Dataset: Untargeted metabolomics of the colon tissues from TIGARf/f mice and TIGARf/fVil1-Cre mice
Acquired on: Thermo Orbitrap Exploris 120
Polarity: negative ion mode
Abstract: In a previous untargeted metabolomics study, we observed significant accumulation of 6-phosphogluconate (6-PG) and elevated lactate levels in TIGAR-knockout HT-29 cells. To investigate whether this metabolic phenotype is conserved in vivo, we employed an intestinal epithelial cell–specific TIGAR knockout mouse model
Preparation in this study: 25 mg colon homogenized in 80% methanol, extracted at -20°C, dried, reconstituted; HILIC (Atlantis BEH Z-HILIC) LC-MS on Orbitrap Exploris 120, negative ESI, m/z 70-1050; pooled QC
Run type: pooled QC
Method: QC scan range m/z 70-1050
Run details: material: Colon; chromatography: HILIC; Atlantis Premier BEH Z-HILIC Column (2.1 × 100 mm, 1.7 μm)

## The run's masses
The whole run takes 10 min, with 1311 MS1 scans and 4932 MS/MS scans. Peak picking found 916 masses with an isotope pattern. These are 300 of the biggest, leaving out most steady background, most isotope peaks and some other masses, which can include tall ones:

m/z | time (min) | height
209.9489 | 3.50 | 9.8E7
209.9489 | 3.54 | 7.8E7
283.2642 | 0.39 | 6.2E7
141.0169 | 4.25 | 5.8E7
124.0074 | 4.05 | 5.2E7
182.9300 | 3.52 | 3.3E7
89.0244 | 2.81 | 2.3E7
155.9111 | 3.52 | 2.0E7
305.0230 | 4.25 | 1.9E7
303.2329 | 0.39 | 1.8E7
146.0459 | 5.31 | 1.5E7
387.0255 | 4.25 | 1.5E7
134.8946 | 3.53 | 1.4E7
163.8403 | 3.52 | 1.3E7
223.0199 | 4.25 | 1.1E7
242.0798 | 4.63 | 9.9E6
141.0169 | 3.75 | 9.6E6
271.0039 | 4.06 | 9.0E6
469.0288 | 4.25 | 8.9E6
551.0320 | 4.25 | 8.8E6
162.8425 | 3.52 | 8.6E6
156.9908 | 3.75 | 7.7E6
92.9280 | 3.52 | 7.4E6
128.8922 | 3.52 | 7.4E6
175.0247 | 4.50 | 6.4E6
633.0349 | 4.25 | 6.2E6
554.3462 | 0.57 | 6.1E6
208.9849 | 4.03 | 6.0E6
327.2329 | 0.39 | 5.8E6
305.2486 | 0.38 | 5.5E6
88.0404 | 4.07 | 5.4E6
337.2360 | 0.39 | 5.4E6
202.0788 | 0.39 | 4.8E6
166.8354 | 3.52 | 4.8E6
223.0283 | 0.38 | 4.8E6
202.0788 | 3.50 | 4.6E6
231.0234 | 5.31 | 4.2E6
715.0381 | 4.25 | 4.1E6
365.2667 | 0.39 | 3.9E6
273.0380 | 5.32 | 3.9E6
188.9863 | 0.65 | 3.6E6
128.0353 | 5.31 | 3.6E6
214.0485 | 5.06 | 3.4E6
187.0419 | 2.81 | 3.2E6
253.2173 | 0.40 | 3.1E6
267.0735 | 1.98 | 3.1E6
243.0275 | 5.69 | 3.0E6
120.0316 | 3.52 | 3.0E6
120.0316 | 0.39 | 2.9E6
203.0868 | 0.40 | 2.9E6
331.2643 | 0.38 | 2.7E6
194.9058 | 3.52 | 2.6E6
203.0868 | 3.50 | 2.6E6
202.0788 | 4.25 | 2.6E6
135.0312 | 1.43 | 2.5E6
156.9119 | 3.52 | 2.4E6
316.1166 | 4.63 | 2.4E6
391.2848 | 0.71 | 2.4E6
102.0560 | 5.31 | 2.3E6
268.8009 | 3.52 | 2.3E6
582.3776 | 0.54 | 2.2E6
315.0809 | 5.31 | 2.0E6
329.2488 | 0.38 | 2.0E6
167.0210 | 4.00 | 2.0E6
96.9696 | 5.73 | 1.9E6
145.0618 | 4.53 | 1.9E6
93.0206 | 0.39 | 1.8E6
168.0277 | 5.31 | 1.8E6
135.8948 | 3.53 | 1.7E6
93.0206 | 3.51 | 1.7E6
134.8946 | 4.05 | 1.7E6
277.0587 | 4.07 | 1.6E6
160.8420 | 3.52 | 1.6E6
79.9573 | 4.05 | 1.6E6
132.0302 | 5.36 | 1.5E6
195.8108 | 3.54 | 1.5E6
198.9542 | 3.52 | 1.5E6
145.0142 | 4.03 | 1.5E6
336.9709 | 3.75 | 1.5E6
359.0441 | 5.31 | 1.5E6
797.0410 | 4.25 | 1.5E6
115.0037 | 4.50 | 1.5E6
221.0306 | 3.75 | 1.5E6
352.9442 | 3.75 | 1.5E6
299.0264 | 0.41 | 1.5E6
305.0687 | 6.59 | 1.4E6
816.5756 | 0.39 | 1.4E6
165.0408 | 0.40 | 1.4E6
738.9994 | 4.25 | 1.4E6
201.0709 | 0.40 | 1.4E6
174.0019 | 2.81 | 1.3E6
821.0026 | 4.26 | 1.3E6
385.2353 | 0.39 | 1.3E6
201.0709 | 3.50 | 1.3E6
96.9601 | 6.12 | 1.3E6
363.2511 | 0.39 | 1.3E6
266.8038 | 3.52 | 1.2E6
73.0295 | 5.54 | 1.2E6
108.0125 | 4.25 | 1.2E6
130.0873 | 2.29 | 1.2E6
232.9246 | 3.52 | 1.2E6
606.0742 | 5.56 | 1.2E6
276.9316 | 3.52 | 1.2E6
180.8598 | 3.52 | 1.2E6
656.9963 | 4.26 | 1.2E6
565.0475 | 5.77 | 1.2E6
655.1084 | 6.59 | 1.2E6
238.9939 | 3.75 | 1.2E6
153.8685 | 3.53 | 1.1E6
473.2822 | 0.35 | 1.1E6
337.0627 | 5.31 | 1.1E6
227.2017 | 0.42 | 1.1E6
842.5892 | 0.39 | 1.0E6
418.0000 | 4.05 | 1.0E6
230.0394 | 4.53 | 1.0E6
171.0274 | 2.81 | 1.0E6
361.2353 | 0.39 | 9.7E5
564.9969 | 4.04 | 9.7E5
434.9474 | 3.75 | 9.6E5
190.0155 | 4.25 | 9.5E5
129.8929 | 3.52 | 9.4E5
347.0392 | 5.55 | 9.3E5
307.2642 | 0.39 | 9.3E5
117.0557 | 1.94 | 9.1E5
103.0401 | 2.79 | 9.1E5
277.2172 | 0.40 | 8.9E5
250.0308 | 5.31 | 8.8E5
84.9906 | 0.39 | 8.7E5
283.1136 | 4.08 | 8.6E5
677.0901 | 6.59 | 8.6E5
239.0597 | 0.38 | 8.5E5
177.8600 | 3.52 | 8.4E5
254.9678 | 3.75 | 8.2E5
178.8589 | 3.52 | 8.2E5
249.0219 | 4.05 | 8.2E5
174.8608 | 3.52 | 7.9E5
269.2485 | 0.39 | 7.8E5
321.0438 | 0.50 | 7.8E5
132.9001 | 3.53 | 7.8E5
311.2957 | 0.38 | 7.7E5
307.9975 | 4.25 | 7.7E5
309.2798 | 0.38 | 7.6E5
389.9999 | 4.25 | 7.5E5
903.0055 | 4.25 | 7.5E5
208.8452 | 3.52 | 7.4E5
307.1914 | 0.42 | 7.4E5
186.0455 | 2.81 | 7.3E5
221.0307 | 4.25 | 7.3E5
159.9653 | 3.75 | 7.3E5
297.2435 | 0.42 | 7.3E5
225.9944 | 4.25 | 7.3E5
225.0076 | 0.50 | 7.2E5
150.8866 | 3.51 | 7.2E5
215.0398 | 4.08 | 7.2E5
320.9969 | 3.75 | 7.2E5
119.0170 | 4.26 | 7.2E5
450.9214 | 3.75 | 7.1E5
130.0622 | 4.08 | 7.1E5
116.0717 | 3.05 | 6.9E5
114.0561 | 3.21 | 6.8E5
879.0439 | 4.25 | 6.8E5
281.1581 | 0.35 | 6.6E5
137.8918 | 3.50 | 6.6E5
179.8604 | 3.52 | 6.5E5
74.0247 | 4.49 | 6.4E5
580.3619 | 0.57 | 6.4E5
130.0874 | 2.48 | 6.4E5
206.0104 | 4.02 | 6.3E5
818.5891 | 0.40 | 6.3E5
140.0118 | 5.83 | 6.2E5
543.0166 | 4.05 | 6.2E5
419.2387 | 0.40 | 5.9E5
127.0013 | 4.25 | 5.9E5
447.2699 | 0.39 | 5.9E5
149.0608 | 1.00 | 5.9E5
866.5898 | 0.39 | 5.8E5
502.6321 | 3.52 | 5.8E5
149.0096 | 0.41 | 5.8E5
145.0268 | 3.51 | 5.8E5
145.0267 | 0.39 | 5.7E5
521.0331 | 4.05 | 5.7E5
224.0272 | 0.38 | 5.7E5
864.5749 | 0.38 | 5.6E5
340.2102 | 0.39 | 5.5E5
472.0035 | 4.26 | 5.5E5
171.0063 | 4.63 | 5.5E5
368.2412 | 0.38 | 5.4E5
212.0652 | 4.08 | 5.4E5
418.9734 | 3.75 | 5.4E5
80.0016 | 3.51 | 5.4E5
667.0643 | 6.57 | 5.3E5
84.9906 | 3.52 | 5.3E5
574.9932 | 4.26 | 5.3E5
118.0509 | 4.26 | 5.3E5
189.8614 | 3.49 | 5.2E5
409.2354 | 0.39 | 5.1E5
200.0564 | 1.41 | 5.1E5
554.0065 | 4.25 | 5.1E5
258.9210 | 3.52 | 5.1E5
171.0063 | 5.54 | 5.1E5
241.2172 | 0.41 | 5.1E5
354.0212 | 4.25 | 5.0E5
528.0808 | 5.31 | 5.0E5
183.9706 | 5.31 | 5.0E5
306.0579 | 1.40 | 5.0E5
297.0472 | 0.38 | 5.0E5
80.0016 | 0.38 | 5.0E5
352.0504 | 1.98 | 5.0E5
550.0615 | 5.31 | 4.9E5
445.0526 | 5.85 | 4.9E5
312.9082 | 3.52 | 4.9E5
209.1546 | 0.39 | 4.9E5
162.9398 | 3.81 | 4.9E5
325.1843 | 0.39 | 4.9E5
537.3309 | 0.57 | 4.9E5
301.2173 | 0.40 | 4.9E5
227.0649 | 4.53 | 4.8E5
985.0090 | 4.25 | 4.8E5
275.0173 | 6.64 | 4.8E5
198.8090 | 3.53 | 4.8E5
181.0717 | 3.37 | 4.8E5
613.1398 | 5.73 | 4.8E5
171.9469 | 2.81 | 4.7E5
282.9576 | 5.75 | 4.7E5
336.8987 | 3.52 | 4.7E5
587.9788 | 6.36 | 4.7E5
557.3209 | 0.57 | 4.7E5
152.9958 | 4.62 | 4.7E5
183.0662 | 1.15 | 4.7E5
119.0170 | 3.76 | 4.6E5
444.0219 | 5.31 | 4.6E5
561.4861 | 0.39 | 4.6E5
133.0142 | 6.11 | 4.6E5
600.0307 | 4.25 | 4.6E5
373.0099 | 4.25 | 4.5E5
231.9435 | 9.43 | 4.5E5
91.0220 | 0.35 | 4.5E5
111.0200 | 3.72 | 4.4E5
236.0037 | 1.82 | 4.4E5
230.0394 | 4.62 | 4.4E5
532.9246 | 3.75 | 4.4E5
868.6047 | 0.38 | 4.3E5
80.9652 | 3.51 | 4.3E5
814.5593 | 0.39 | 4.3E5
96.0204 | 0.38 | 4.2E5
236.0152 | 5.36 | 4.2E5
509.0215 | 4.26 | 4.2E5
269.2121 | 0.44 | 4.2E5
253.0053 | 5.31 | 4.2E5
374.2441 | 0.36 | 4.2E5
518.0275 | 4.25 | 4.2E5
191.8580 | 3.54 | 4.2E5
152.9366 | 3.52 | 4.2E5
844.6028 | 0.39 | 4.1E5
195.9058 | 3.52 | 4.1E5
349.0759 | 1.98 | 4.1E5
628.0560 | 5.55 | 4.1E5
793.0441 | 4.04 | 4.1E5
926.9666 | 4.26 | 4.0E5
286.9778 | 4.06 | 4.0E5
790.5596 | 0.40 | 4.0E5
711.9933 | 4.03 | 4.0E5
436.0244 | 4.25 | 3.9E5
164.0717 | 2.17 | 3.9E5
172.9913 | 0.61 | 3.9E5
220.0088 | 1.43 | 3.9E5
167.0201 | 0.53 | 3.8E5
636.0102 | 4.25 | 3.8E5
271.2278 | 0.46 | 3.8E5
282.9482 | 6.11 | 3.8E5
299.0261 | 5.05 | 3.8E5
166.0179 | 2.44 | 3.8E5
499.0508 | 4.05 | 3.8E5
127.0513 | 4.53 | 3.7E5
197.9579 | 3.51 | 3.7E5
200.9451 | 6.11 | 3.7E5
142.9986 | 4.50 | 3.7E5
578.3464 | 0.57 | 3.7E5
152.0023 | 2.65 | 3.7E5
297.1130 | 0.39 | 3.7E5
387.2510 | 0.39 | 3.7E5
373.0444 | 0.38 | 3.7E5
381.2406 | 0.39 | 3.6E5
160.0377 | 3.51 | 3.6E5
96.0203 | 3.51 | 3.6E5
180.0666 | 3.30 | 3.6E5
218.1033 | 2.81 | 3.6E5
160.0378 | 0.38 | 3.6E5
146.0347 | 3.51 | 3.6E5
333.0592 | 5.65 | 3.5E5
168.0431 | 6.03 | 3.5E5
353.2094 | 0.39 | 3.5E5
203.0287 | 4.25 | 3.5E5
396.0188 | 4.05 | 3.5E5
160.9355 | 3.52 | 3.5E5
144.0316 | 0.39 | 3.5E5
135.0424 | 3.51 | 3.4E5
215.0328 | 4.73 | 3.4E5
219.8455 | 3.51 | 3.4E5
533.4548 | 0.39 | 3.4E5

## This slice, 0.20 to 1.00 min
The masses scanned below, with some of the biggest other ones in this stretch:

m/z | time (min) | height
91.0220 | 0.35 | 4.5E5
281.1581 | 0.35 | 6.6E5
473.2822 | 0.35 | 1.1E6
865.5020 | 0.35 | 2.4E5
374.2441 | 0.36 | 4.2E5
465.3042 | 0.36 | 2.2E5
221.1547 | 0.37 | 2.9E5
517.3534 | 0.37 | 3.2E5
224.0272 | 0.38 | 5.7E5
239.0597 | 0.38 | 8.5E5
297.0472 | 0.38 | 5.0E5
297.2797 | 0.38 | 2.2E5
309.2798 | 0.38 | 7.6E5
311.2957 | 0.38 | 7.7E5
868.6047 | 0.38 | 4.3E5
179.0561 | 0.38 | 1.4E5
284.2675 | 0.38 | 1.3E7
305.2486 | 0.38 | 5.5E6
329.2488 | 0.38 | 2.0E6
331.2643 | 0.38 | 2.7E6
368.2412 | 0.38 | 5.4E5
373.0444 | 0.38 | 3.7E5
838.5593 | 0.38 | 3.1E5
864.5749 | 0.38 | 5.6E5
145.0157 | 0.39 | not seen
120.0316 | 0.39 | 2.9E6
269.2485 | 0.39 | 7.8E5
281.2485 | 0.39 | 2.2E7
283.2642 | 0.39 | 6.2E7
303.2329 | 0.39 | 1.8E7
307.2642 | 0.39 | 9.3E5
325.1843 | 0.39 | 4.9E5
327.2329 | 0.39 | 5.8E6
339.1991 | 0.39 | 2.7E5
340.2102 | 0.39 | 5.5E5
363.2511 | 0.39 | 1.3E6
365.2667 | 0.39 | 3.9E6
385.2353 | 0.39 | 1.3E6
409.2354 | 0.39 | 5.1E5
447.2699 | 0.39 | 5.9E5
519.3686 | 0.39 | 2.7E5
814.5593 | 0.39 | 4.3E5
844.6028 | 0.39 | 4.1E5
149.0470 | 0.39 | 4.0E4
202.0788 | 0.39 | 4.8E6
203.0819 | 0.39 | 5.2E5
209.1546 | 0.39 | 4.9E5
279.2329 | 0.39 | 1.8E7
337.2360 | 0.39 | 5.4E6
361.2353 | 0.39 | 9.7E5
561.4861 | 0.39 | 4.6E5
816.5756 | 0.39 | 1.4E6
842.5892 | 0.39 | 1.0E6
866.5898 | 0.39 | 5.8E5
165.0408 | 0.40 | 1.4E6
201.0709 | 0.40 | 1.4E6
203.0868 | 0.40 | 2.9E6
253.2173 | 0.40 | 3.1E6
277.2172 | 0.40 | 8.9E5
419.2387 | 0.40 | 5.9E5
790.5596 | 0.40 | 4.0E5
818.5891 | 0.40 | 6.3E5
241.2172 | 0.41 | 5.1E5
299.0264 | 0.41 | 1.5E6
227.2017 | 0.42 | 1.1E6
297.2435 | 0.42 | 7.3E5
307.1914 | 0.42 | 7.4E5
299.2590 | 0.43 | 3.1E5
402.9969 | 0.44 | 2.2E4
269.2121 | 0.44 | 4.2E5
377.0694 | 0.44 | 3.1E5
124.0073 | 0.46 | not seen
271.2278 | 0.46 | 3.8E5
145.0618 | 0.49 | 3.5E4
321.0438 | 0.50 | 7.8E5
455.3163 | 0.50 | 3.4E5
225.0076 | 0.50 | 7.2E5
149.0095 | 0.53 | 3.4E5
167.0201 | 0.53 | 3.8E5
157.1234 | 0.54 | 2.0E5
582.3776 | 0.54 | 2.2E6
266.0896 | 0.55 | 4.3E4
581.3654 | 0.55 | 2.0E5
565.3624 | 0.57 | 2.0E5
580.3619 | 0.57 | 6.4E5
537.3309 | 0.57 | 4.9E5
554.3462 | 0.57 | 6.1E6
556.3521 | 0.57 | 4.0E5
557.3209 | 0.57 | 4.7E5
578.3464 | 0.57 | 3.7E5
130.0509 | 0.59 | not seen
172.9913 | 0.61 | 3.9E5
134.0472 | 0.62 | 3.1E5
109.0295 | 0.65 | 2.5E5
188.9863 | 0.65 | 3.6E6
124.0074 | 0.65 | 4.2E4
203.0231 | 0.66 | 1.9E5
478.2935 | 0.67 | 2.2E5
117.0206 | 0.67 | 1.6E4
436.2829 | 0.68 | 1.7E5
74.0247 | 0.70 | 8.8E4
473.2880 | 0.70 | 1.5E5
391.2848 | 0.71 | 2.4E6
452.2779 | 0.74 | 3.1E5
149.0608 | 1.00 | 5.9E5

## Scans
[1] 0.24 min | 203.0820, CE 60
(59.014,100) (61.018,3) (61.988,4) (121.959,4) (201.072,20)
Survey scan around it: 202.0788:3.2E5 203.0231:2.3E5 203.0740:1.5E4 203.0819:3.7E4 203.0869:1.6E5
By mass alone: 59.014 C2H3O2-. Ranked ion formulas (unconfirmed): C11H11N2O2-, score 0.18. The spectrum may be mixed.

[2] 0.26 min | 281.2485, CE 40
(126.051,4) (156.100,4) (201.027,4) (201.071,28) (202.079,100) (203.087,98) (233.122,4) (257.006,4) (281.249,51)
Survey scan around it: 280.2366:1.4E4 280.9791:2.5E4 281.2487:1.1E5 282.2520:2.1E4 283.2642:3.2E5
Composition C18H33O2-; not identified further. Much of the strong signal is not assigned to this ion.

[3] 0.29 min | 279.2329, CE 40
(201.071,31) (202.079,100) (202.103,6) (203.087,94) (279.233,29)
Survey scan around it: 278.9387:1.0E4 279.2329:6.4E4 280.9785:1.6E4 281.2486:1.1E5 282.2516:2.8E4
Best ion formula, uncertain: C18H31O2-. Much of the strong signal is not assigned to this ion.

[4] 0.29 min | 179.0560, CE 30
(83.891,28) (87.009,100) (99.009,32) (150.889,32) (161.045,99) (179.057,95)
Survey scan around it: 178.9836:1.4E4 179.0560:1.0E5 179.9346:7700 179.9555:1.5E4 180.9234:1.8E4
Ion C6H11O6-, likely [M-H]- of C6H12O6; structure open.
Ranked candidates for C6H12O6 [M-H]-: 0.34 myo-Inositol, OC1C(O)C(O)C(O)C(O)C1O | 0.66 something else
Fragment ions: 179.057 C6H11O6- precursor | 161.045 C6H9O5- | 99.009 C4H3O3- | 87.009 C3H3O3-

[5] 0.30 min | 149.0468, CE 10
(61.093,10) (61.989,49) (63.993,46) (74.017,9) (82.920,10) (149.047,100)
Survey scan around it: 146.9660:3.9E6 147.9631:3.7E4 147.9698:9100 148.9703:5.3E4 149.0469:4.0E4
Best ion formula, uncertain: C6H5N4O-. The spectrum may be mixed.

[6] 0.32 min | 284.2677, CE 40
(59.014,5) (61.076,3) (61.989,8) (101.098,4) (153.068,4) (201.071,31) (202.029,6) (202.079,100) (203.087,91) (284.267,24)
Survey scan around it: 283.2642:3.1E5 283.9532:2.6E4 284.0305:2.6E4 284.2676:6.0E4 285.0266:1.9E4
Composition C18H35O2-; not identified further. The selected precursor is its M+1 isotope peak. The spectrum may be mixed.

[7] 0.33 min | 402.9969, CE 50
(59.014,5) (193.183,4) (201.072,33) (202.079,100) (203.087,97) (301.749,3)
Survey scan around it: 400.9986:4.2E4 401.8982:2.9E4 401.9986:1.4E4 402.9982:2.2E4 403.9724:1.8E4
By mass alone: 59.014 C2H3O2-. Ranked ion formulas (unconfirmed): C22H12BrO3-, score 0.26.

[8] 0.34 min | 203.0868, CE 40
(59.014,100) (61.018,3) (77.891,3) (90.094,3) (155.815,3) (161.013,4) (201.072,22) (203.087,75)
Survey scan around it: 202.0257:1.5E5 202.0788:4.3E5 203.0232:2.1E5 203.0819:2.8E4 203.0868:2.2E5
Composition C16H11-; not identified further. Possibly formed in the source. The spectrum may be mixed.

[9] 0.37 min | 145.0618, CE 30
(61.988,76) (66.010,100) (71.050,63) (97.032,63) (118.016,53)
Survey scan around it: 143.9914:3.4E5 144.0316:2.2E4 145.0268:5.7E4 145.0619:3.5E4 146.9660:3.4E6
Best ion formula, uncertain: C5H9N2O3-. The spectrum may be mixed.

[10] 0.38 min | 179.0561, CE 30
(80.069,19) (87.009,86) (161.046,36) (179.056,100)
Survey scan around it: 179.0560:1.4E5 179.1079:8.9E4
Ion C6H11O6-, likely [M-H]- of C6H12O6; structure open.
Ranked candidates for C6H12O6 [M-H]-: 0.34 myo-Inositol, OC1C(O)C(O)C(O)C(O)C1O | 0.66 something else
Fragment ions: 179.056 C6H11O6- precursor | 161.046 C6H9O5- | 87.009 C3H3O3-

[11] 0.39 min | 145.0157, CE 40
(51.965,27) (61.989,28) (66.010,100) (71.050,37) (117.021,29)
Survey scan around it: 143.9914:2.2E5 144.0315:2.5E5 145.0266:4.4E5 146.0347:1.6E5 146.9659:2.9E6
Best ion formula, uncertain: C6HN4O-.

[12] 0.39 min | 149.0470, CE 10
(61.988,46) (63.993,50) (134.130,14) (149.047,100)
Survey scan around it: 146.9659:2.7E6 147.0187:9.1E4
Best ion formula, uncertain: C6H5N4O-.

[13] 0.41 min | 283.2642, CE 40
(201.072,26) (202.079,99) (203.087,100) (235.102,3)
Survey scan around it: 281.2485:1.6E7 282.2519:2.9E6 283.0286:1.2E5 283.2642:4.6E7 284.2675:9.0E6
Composition C18H35O2-; not identified further. Much of the strong signal is not assigned to this ion.

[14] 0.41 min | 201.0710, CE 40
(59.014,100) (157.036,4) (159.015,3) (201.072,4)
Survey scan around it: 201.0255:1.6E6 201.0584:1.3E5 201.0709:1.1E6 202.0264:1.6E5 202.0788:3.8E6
Best ion formula, uncertain: C16H9-. Possibly formed in the source. Much of the strong signal is not assigned to this ion. The spectrum may be mixed.

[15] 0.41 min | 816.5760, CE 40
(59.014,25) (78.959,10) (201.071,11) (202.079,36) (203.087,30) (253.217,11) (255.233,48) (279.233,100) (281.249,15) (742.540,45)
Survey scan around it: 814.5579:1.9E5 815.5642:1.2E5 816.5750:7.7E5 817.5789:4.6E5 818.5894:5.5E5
The fragments point to phosphatidylcholine: PC 16:0_18:2, C42H80NO8P, [M+CH3COO]-.
Fragment ions: 742.540 C41H77NO8P- | 281.249 C18H33O2- | 279.233 C18H31O2- | 255.233 C16H31O2- | 253.217 C16H29O2- | 78.959 O3P- | 59.014 C2H3O2-

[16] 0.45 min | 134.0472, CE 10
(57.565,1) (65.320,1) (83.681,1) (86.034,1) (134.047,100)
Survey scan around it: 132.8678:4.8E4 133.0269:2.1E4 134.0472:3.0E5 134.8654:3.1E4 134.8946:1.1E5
Composition C5H4N5-; not identified further. This scan alone may not settle the call.

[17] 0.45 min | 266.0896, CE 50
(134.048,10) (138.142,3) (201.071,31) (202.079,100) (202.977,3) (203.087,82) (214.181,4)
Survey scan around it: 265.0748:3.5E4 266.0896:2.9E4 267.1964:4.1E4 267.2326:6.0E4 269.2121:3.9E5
Best ion formula, uncertain: C10H12N5O4-. Much of the strong signal is not assigned to this ion.

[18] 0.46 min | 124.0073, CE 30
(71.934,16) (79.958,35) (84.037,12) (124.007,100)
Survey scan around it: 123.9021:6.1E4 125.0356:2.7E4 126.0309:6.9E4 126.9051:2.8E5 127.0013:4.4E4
Tentatively Taurine, NCCS(=O)(=O)O (C2H7NO3S, [M-H]-).
Ranked candidates for C2H7NO3S [M-H]-: 0.51 Taurine, NCCS(=O)(=O)O | 0.05 N-hydroxyethanesulfonimidic acid, CCS(=O)(O)=NO | 0.03 dimethylsulfamic acid, CN(C)S(=O)(=O)O | 0.41 something else

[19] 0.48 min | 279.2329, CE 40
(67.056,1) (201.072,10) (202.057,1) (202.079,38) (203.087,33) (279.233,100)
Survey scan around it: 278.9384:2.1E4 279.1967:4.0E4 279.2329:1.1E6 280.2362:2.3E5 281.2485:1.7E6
Best ion formula, uncertain: C18H31O2-.

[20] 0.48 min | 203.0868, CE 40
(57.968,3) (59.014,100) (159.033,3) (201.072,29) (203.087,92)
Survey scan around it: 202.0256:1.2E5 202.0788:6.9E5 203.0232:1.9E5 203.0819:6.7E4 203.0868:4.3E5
Composition C16H11-; not identified further. Possibly formed in the source.

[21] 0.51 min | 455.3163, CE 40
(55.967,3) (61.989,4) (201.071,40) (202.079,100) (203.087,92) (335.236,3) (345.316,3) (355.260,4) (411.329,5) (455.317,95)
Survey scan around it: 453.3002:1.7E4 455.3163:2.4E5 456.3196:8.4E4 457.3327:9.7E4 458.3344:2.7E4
Formula only (level 4): C29H44O4, [M-H]-.
Fragment ions: 455.317 C29H43O4- precursor | 411.329 C28H43O2-

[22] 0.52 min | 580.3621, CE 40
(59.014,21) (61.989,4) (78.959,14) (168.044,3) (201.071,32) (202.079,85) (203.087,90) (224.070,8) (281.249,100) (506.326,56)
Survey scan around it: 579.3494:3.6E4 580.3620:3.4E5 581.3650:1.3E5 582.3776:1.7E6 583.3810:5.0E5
Composition C28H55NO9P-; not identified further. Likely class: Glycerophospholipids.
Fragment ions: 506.326 C25H49NO7P- | 281.249 C18H33O2- | 224.070 C7H15NO5P- | 78.959 O3P- | 59.014 C2H3O2-

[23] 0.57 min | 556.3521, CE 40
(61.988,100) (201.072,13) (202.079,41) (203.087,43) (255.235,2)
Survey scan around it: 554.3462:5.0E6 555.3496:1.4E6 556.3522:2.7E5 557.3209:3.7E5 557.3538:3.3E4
Ranked ion formulas (unconfirmed): C26H54NO9S-, score 0.16.

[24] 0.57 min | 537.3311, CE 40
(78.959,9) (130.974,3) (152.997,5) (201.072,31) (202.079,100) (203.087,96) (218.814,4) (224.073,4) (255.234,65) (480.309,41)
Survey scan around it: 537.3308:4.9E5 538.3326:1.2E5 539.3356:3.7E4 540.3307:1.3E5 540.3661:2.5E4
Ranked ion formulas (unconfirmed): C25H50N2O8P-, score 0.21.

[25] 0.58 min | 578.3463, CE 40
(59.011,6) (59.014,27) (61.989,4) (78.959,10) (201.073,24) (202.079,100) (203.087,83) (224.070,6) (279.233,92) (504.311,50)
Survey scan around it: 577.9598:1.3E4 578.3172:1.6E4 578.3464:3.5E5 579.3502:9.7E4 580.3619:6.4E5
Best ion formula, uncertain: C28H53NO9P-.
Fragment ions: 504.311 C25H47NO7P- | 279.233 C18H31O2- | 224.070 C7H15NO5P- | 78.959 O3P- | 59.014 C2H3O2-

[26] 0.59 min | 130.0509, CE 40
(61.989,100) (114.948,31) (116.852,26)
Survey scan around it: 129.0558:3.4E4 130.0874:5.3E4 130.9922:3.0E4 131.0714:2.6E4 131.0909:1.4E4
Composition C5H8NO3-; not identified further.

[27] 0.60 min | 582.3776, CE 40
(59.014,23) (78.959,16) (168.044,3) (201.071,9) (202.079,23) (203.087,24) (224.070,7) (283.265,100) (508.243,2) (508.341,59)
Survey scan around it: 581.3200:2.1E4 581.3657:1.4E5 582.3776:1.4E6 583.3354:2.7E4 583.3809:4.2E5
Likely the lipid LPC 18:0 (C26H54NO7P, [M+CH3COO]-).
Fragment ions: 508.341 C25H51NO7P- | 283.265 C18H35O2- | 224.070 C7H15NO5P- | 78.959 O3P- | 59.014 C2H3O2-

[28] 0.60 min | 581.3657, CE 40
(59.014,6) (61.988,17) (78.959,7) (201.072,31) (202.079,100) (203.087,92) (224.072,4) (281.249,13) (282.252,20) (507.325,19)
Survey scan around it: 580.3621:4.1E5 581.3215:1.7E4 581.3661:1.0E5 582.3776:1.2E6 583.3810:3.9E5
Composition C28H55NO9P-; not identified further. Likely class: Glycerophospholipids. The selected precursor is its M+1 isotope peak.

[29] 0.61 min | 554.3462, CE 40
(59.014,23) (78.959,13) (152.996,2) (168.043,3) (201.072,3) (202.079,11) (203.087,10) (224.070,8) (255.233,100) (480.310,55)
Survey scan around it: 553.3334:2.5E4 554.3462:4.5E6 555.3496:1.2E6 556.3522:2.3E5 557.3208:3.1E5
Composition C26H53NO9P-; not identified further.
Fragment ions: 480.310 C23H47NO7P- | 255.233 C16H31O2- | 224.070 C7H15NO5P- | 78.959 O3P- | 59.014 C2H3O2-

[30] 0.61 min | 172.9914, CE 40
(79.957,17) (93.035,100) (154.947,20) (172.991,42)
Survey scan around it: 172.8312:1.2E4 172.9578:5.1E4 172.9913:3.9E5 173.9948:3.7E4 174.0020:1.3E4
[M-H]- of C6H6O4S: Phenylsulfate, O=S(=O)(O)Oc1ccccc1.
Ranked candidates for C6H6O4S [M-H]-: 0.91 Phenylsulfate, O=S(=O)(O)Oc1ccccc1 | 0.09 something else
Fragment ions: 172.991 C6H5O4S- precursor | 93.035 C6H5O- from *Oc1ccccc1

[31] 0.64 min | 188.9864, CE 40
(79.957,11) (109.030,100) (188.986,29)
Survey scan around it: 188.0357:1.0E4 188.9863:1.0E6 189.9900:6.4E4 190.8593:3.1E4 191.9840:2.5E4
Ion C6H5O5S-, likely [M-H]- of C6H6O5S; structure open.
Ranked candidates for C6H6O5S [M-H]-: 0.33 Pyrocatechol sulfate, O=S(=O)(O)Oc1ccccc1O | 0.05 Quinol sulfate, O=S(=O)(O)Oc1ccc(O)cc1 | 0.62 something else
Fragment ions: 188.986 C6H5O5S- precursor | 109.030 C6H5O2-

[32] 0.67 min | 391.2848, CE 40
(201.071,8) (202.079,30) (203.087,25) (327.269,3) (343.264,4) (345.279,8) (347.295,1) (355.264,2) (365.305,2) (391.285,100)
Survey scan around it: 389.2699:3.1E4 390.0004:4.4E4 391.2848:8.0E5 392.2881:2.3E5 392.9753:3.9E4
Composition C24H39O4-; not identified further.

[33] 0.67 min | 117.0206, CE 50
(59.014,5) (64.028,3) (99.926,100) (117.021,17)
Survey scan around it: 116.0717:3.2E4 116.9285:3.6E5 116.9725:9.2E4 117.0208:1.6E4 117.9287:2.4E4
Reads as inorganic or metal-containing ion. This scan alone may not settle the call. The spectrum may be mixed.

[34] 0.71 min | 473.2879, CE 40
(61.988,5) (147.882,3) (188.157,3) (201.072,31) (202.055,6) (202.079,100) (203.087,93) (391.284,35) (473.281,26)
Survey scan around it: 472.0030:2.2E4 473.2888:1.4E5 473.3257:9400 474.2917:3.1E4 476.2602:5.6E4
Not annotated.

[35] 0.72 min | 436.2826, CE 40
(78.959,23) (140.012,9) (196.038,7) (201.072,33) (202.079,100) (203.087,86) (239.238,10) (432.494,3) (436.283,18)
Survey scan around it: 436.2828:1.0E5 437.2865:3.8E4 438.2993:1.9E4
A weak lead: LPE O-16:1, C21H44NO6P, [M-H]-.
Fragment ions: 436.283 C21H43NO6P- precursor | 239.238 C16H31O- | 196.038 C5H11NO5P- | 140.012 C2H7NO4P- | 78.959 O3P-

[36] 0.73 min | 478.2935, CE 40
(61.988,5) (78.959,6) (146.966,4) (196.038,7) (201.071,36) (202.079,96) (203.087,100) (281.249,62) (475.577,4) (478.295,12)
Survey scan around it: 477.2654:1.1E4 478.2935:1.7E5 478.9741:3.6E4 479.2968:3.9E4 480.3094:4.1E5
Level 3: LPE 18:1 | C23H46NO7P | [M-H]-. Double-bond position and branching are not determined.
Fragment ions: 478.295 C23H45NO7P- precursor | 281.249 C18H33O2- | 196.038 C5H11NO5P- | 78.959 O3P-

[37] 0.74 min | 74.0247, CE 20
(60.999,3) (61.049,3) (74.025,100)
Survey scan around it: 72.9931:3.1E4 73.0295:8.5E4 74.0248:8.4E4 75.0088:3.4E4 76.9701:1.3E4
Best ion formula, uncertain: C2H4NO2-. Possibly formed in the source.

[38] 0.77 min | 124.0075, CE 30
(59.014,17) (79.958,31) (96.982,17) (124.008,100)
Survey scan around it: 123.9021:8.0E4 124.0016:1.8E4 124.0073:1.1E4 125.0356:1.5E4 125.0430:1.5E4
Ion C2H6NO3S-, likely [M-H]- of C2H7NO3S; structure open. The spectrum may be mixed.
Ranked candidates for C2H7NO3S [M-H]-: 0.49 Taurine, NCCS(=O)(=O)O | 0.05 dimethylsulfamic acid, CN(C)S(=O)(=O)O | 0.03 N-hydroxyethanesulfonimidic acid, CCS(=O)(O)=NO | 0.03 1-aminoethanesulfonic acid, CC(N)S(=O)(=O)O | 0.40 something else
Fragment ions: 124.008 C2H6NO3S- precursor | 59.014 C2H3O2-

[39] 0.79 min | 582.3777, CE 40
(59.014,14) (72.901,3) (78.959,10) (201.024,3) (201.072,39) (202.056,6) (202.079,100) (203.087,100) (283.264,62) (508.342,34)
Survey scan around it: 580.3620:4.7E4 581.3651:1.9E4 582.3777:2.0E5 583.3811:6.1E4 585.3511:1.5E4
Likely the lipid LPC 18:0 (C26H54NO7P, [M+CH3COO]-).
Fragment ions: 508.342 C25H51NO7P- | 283.264 C18H35O2- | 78.959 O3P- | 59.014 C2H3O2-

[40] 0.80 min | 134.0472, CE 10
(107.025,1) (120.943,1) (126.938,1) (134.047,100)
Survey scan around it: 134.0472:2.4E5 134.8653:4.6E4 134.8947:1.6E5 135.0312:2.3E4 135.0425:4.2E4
Composition C5H4N5-; not identified further. This scan alone may not settle the call.

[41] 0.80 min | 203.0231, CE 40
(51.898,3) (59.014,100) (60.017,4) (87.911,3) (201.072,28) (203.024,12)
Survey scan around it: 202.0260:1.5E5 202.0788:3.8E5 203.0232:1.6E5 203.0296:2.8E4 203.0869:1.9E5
By mass alone: 59.014 C2H3O2-. Ranked ion formulas (unconfirmed): C4H11O7S-, score 0.26. The spectrum may be mixed.

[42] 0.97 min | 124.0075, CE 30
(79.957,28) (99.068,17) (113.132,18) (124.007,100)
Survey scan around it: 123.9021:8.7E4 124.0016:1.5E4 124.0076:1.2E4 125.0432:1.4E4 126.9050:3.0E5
Best ion formula, uncertain: C2H6NO3S-. The spectrum may be mixed.

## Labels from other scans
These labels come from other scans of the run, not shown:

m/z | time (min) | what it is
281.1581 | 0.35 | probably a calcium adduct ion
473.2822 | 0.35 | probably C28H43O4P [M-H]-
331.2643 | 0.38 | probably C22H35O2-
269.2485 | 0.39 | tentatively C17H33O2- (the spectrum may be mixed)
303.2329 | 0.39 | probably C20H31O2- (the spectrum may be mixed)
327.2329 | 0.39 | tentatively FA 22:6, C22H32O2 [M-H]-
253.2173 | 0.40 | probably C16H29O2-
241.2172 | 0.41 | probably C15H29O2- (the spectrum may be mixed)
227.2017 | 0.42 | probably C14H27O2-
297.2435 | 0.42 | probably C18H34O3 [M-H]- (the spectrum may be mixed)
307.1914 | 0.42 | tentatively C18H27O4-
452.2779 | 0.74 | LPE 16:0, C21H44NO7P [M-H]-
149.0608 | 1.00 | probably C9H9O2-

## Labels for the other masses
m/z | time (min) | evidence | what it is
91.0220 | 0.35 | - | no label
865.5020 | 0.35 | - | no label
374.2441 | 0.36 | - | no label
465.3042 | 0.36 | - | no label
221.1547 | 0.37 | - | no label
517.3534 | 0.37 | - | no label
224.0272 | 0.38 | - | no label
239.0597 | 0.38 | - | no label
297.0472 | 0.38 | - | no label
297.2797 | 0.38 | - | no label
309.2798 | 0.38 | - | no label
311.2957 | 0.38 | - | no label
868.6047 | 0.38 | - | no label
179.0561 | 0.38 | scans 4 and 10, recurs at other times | probably C6H12O6 [M-H]- (perhaps background, or a peak's tail)
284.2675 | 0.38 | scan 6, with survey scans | probably an isotope peak of 283.2642
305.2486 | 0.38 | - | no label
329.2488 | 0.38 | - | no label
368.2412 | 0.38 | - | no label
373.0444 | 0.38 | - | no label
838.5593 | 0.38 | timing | probably [M-H+CH3COONa]- of the molecule that gives 816.5756 (PC 16:0_18:2)
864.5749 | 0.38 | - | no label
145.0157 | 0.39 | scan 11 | tentatively C6HN4O- (not in the survey scan, so doubtful)
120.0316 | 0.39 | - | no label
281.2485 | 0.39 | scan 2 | probably C18H33O2- (the spectrum may be mixed)
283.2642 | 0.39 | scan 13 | probably C18H35O2- (the spectrum may be mixed)
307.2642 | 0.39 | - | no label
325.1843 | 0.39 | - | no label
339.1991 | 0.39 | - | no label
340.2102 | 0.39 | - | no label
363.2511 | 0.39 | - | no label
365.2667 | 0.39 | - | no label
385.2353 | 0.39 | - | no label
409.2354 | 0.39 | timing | probably [M-H+CH3COONa]- of the molecule that gives 327.2329 (tentatively FA 22:6)
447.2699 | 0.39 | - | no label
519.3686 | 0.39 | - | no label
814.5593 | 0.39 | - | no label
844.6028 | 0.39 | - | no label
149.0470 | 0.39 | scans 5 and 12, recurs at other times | tentatively C6H5N4O- (the spectrum may be mixed) (perhaps background, or a peak's tail)
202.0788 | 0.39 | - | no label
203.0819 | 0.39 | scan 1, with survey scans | probably an isotope peak of 202.0788
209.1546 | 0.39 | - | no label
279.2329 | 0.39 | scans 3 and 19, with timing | probably [M-H-H2O]- of the molecule that gives 297.2435 (C18H34O3)
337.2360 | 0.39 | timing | probably [M-H+HCOONa]- of the molecule that gives 269.2485 (tentatively C17H34O2)
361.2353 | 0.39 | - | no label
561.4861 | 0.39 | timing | probably [2M+Na-2H]- of the molecule that gives 269.2485 (tentatively C17H34O2)
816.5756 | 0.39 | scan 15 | PC 16:0_18:2, C42H80NO8P [M+CH3COO]-
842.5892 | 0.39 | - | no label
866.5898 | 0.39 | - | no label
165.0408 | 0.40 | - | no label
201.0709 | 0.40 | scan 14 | tentatively C16H9- (the spectrum may be mixed)
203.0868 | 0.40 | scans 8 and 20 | probably C16H11- (the spectrum may be mixed)
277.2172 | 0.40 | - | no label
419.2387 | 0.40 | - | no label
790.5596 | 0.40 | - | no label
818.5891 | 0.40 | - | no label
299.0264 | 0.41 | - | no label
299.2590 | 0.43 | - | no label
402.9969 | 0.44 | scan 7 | no label
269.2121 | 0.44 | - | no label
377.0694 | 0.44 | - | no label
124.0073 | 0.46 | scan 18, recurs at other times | tentatively Taurine, C2H7NO3S [M-H]- (not in the survey scan, so doubtful) (perhaps background, or a peak's tail)
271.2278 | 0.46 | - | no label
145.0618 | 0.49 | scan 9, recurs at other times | tentatively C5H9N2O3- (the spectrum may be mixed) (perhaps background, or a peak's tail)
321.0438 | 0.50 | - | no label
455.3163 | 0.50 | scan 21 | probably C29H44O4 [M-H]-
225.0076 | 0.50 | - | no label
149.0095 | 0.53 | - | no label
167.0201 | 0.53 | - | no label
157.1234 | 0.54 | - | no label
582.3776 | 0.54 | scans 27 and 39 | likely LPC 18:0, C26H54NO7P [M+CH3COO]-
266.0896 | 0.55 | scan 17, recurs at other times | tentatively C10H12N5O4- (the spectrum may be mixed) (perhaps background, or a peak's tail)
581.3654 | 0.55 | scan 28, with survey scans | probably an isotope peak of 580.3619
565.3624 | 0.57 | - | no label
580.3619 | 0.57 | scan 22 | C28H55NO9P-
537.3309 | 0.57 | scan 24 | no label
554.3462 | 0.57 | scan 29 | C26H53NO9P-
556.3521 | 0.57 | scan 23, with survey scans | probably an isotope peak of 554.3462
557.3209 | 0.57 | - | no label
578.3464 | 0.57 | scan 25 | tentatively C28H53NO9P-
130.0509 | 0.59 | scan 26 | C5H8NO3- (not in the survey scan, so doubtful)
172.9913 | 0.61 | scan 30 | Phenylsulfate, C6H6O4S [M-H]-
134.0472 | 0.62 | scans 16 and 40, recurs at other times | probably C5H4N5- (perhaps background, or a peak's tail)
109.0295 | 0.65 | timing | probably an in-source fragment of the molecule that gives 188.9863 (C6H6O5S)
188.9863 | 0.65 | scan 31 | probably C6H6O5S [M-H]-
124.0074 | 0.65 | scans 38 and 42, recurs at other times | probably C2H7NO3S [M-H]- (the spectrum may be mixed) (perhaps background, or a peak's tail)
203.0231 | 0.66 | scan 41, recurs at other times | no label (perhaps background, or a peak's tail)
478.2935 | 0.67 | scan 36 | LPE 18:1, C23H46NO7P [M-H]-
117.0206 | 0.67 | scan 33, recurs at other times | probably an inorganic or metal-containing ion (perhaps background, or a peak's tail)
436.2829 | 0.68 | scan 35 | tentatively LPE O-16:1, C21H44NO6P [M-H]-
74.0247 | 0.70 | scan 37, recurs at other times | tentatively C2H4NO2- (perhaps background, or a peak's tail)
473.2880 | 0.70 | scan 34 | no label
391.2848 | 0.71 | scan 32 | probably C24H39O4-

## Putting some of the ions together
- At 0.39 min, 2 masses probably come from one molecule, tentatively FA 22:6 (C22H32O2): 327.2329 [M-H]- and 409.2354 [M-H+CH3COONa]-.
- At 0.39 min, 3 masses probably come from one molecule, C17H34O2: 269.2485 [M-H]-, 337.2360 [M-H+HCOONa]- and 561.4861 [2M+Na-2H]-.
- At 0.39 min, 2 masses probably come from one molecule, PC 16:0_18:2 (C42H80NO8P): 816.5756 [M+CH3COO]- and 838.5593 [M-H+CH3COONa]-.
- At 0.42 min, 2 masses probably come from one molecule, C18H34O3: 297.2435 [M-H]- and 279.2329 [M-H-H2O]-.
- At 0.65 min, 2 masses probably come from one molecule, C6H6O5S: 188.9863 [M-H]- and 109.0295 fragment.